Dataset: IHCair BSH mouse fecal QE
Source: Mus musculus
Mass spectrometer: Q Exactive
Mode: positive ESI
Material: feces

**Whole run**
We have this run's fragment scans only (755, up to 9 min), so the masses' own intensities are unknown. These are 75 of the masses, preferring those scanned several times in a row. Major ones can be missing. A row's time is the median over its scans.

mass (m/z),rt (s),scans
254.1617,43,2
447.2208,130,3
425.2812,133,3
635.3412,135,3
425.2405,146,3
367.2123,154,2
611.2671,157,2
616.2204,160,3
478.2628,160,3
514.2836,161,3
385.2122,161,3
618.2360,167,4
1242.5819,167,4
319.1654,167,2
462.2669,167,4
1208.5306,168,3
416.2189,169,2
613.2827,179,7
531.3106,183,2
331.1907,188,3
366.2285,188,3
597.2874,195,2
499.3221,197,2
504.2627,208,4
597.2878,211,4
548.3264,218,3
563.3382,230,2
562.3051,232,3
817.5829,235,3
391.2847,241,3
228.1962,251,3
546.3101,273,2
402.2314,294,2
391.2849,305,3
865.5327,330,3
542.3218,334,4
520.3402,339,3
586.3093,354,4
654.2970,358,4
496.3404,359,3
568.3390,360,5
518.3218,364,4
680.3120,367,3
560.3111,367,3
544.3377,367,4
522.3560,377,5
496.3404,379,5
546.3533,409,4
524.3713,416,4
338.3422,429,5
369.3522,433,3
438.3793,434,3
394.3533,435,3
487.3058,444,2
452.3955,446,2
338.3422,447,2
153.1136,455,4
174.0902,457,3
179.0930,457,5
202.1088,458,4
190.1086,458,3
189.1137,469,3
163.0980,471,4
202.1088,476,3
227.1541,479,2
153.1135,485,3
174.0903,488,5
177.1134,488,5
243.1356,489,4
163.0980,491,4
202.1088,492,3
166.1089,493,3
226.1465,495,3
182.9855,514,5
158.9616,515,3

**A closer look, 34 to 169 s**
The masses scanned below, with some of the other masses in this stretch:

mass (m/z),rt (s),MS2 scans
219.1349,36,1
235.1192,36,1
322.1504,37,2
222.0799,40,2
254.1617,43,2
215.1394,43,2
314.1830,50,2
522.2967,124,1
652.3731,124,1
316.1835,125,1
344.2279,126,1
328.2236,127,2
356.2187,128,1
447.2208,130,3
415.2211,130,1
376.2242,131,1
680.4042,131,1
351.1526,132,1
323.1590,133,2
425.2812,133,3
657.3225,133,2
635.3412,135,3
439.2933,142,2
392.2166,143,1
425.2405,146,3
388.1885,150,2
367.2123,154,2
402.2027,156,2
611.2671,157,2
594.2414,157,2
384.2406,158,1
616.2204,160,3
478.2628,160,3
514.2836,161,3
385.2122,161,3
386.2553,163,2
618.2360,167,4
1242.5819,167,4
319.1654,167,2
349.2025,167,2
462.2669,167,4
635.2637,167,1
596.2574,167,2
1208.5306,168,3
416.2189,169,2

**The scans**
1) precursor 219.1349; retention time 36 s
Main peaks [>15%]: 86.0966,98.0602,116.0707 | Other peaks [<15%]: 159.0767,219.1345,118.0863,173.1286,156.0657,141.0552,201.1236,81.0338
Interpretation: Best ion formula, uncertain: C9H19N2O4+.
Peak assignments:
86.0966 = C5H12N+
98.0602 = C5H8NO+
116.0707 = C5H10NO2+
118.0863 = C5H12NO2+
156.0657 = C7H10NO3+
159.0767 = C6H11N2O3+ (loss of C3H8O)
173.1286 = C8H17N2O2+ (loss of CH2O2)
219.1345 = C9H19N2O4+ precursor

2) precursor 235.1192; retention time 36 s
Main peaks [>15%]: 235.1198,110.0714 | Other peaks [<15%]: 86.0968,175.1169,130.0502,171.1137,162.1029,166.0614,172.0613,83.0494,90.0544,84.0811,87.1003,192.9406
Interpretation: [M+H]+ of C11H14N4O2; best candidate, uncertain: Cyclo(his-pro), O=C1C(Cc2cnc[nH]2)N=C(O)C2CCCN12.
Ranked candidates for C11H14N4O2 [M+H]+:
Cyclo(his-pro), O=C1C(Cc2cnc[nH]2)N=C(O)C2CCCN12 (0.64)
other (0.36)
Peak assignments:
83.0494 = C5H7O+
84.0811 = C5H10N+
86.0968 = C5H12N+
90.0544 = C3H8NO2+
110.0714 = C5H8N3+
162.1029 = C9H12N3+ (loss of C2H3NO2)
166.0614 = C7H8N3O2+ (loss of C4H7N)
235.1198 = C11H15N4O2+ precursor

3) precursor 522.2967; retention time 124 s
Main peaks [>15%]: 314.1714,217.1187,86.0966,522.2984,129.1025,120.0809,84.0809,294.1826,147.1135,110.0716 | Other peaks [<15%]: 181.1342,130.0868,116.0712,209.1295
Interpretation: Small ions: 147.1135 C6H15N2O2+, 130.0868 C6H12NO2+, 129.1025 C6H13N2O+, 120.0809 C8H10N+, 116.0712 C5H10NO2+, 110.0716 C5H8N3+, 86.0966 C5H12N+, 84.0809 C5H10N+. Candidate ion formulas, none certain: C30H40N3O5+ 0.35.

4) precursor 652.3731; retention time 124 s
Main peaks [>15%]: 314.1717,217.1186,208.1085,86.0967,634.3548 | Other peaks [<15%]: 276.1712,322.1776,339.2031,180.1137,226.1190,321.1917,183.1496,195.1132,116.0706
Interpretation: Small ions: 116.0706 C5H10NO2+, 86.0967 C5H12N+.

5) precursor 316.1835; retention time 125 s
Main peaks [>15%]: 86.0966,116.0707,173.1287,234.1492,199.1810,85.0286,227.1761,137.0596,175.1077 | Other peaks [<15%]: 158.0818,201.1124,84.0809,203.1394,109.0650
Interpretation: Small ions: 173.1287 C8H17N2O2+, 116.0707 C5H10NO2+, 109.0650 C7H9O+, 86.0966 C5H12N+, 85.0286 C4H5O2+, 84.0809 C5H10N+.

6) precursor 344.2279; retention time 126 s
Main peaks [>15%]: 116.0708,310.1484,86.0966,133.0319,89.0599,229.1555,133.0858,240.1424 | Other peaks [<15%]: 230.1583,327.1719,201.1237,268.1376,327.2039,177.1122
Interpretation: The ion is C14H34NO8+. Class: Organooxygen compounds. This scan alone may not settle the call.
Peak assignments:
89.0599 = C4H9O2+
133.0858 = C6H13O3+
177.1122 = C8H17O4+

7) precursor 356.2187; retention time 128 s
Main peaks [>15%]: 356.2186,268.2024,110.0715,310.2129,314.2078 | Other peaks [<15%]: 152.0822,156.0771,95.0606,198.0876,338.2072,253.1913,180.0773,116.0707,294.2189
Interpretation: [M+H]+ of C17H29N3O5; best candidate, uncertain: N(alpha)-acetyl-N(tele)-(1,4-dihydroxynonan-3-yl)-histidine, CCCCCC(O)C(CCO)n1cnc(CC(NC(C)=O)C(=O)O)c1. Class: Carboxylic acids and derivatives.
Ranked candidates for C17H29N3O5 [M+H]+:
N(alpha)-acetyl-N(tele)-(1,4-dihydroxynonan-3-yl)-histidine, CCCCCC(O)C(CCO)n1cnc(CC(NC(C)=O)C(=O)O)c1 (0.54)
other (0.46)
Peak assignments:
95.0606 = C5H7N2+
110.0715 = C5H8N3+
116.0707 = C5H10NO2+
152.0822 = C7H10N3O+
156.0771 = C6H10N3O2+
180.0773 = C8H10N3O2+
198.0876 = C8H12N3O3+
253.1913 = C14H25N2O2+
268.2024 = C14H26N3O2+ (loss of C3H4O3)
294.2189 = C16H28N3O2+ (loss of CH2O3)
310.2129 = C16H28N3O3+ (loss of CH2O2)
314.2078 = C15H28N3O4+ (loss of C2H2O)
338.2072 = C17H28N3O4+ (loss of H2O)
356.2186 = C17H30N3O5+ precursor

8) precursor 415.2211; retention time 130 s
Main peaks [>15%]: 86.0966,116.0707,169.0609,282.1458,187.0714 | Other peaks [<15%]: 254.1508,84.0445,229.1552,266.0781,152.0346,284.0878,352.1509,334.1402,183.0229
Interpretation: Small ions: 169.0609 C7H9N2O3+, 116.0707 C5H10NO2+, 86.0966 C5H12N+, 84.0445 C4H6NO+.

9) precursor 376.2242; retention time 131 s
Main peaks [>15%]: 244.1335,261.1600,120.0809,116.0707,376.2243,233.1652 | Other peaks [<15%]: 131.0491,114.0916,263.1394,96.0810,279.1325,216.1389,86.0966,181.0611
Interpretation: Ion C20H30N3O4+, likely [M+H]+ of C20H29N3O4; structure open.
Ranked candidates for C20H29N3O4 [M+H]+:
NCCCCCC(=O)NC(Cc1ccccc1)C(=O)N1CCCC1C(=O)O (in silico) (0.16)
other (0.84)
Peak assignments:
86.0966 = C5H12N+
96.0810 = C6H10N+
114.0916 = C6H12NO+
116.0707 = C5H10NO2+
120.0809 = C8H10N+
131.0491 = C9H7O+
216.1389 = C14H18NO+
233.1652 = C14H21N2O+
244.1335 = C15H18NO2+
261.1600 = C15H21N2O2+
263.1394 = C14H19N2O3+
376.2243 = C20H30N3O4+ precursor

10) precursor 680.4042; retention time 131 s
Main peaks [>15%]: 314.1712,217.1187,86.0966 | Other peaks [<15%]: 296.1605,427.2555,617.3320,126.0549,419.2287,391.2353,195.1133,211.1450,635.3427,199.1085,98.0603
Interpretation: Small ions: 126.0549 C6H8NO2+, 86.0966 C5H12N+.

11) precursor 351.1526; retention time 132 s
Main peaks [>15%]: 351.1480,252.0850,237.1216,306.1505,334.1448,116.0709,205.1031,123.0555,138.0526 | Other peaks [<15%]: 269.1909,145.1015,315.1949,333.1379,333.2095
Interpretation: Small ions: 145.1015 C11H13+, 123.0555 C6H7N2O+, 116.0709 C5H10NO2+.

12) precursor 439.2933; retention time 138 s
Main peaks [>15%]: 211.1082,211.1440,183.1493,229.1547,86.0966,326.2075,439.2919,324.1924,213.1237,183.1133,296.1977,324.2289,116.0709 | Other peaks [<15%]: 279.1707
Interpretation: Ion C22H39N4O5+, likely [M+H]+ of C22H38N4O5; structure open. This scan alone may not settle the call.
Peak assignments:
86.0966 = C5H12N+
116.0709 = C5H10NO2+
183.1133 = C9H15N2O2+
183.1493 = C10H19N2O+
211.1082 = C10H15N2O3+
211.1440 = C11H19N2O2+
213.1237 = C10H17N2O3+
229.1547 = C11H21N2O3+
279.1707 = C15H23N2O3+
296.1977 = C15H26N3O3+
324.1924 = C16H26N3O4+
324.2289 = C17H30N3O3+
326.2075 = C16H28N3O4+
439.2919 = C22H39N4O5+ precursor

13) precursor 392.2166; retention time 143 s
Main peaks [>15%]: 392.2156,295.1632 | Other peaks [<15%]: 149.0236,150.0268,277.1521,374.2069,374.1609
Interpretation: Ion C18H31N3NaO5+, likely [M+Na]+ of C18H31N3O5; structure open. Another ion of the same compound would help confirm this.
Peak assignments:
149.0236 = C8H5O3+
150.0268 = C4H5N3NaO2+
277.1521 = C13H22N2NaO3+
295.1632 = C13H24N2NaO4+ (loss of C5H7NO)
392.2156 = C18H31N3NaO5+ precursor

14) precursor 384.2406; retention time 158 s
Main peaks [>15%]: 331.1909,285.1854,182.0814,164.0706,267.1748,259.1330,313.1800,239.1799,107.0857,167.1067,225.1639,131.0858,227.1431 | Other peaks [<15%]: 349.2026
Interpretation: Reads as calcium adduct ion (CaC17H36N4O3+).

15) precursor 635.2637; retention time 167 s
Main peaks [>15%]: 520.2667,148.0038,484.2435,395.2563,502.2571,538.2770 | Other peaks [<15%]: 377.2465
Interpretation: Best ion formula, uncertain: C26H48N2NaO10S2+. Another ion of the same compound would help confirm this.

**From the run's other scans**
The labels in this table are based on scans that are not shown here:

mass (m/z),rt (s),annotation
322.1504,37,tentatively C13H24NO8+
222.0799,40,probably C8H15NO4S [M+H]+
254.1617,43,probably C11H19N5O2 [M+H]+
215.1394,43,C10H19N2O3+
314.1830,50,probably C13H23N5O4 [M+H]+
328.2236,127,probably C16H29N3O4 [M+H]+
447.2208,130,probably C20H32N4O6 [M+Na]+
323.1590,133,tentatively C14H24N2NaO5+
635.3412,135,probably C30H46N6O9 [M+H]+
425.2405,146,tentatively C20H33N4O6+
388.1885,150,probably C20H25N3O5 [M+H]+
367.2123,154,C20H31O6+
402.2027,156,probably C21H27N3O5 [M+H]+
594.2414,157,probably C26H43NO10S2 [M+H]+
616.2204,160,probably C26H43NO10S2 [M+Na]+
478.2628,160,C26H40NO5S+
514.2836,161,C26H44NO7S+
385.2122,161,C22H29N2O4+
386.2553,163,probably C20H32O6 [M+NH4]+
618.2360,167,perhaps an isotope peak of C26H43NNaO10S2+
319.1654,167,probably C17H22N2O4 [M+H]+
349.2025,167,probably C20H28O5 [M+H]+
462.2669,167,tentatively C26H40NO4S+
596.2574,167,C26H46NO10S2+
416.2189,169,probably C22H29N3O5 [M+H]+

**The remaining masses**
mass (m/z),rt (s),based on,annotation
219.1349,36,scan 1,tentatively C9H19N2O4+
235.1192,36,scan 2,"tentatively Cyclo(his-pro), C11H14N4O2 [M+H]+"
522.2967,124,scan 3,not assigned
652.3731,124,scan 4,not assigned
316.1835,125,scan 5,not assigned
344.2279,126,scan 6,probably C14H34NO8+
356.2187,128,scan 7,"tentatively N(alpha)-acetyl-N(tele)-(1,4-dihydroxynonan-3-yl)-histidine, C17H29N3O5 [M+H]+"
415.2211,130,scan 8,not assigned
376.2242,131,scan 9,probably C20H29N3O4 [M+H]+
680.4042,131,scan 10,not assigned
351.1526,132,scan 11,not assigned
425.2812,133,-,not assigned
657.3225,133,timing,probably [M+Na]+ of the molecule that gives 635.3412 (C30H46N6O9)
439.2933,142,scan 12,probably C22H38N4O5 [M+H]+
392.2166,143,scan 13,probably C18H31N3O5 [M+Na]+
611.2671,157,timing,probably [M+NH4]+ of the molecule that gives 594.2414 (C26H43NO10S2)
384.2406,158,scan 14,probably a calcium adduct ion
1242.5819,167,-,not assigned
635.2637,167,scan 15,tentatively C26H48N2NaO10S2+
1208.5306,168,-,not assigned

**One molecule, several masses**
- At 135 s, 2 masses probably come from one molecule, C30H46N6O9: 635.3412 [M+H]+ and 657.3225 [M+Na]+.
- At 157 s, 2 masses probably come from one molecule, C26H43NO10S2: 594.2414 [M+H]+ and 611.2671 [M+NH4]+.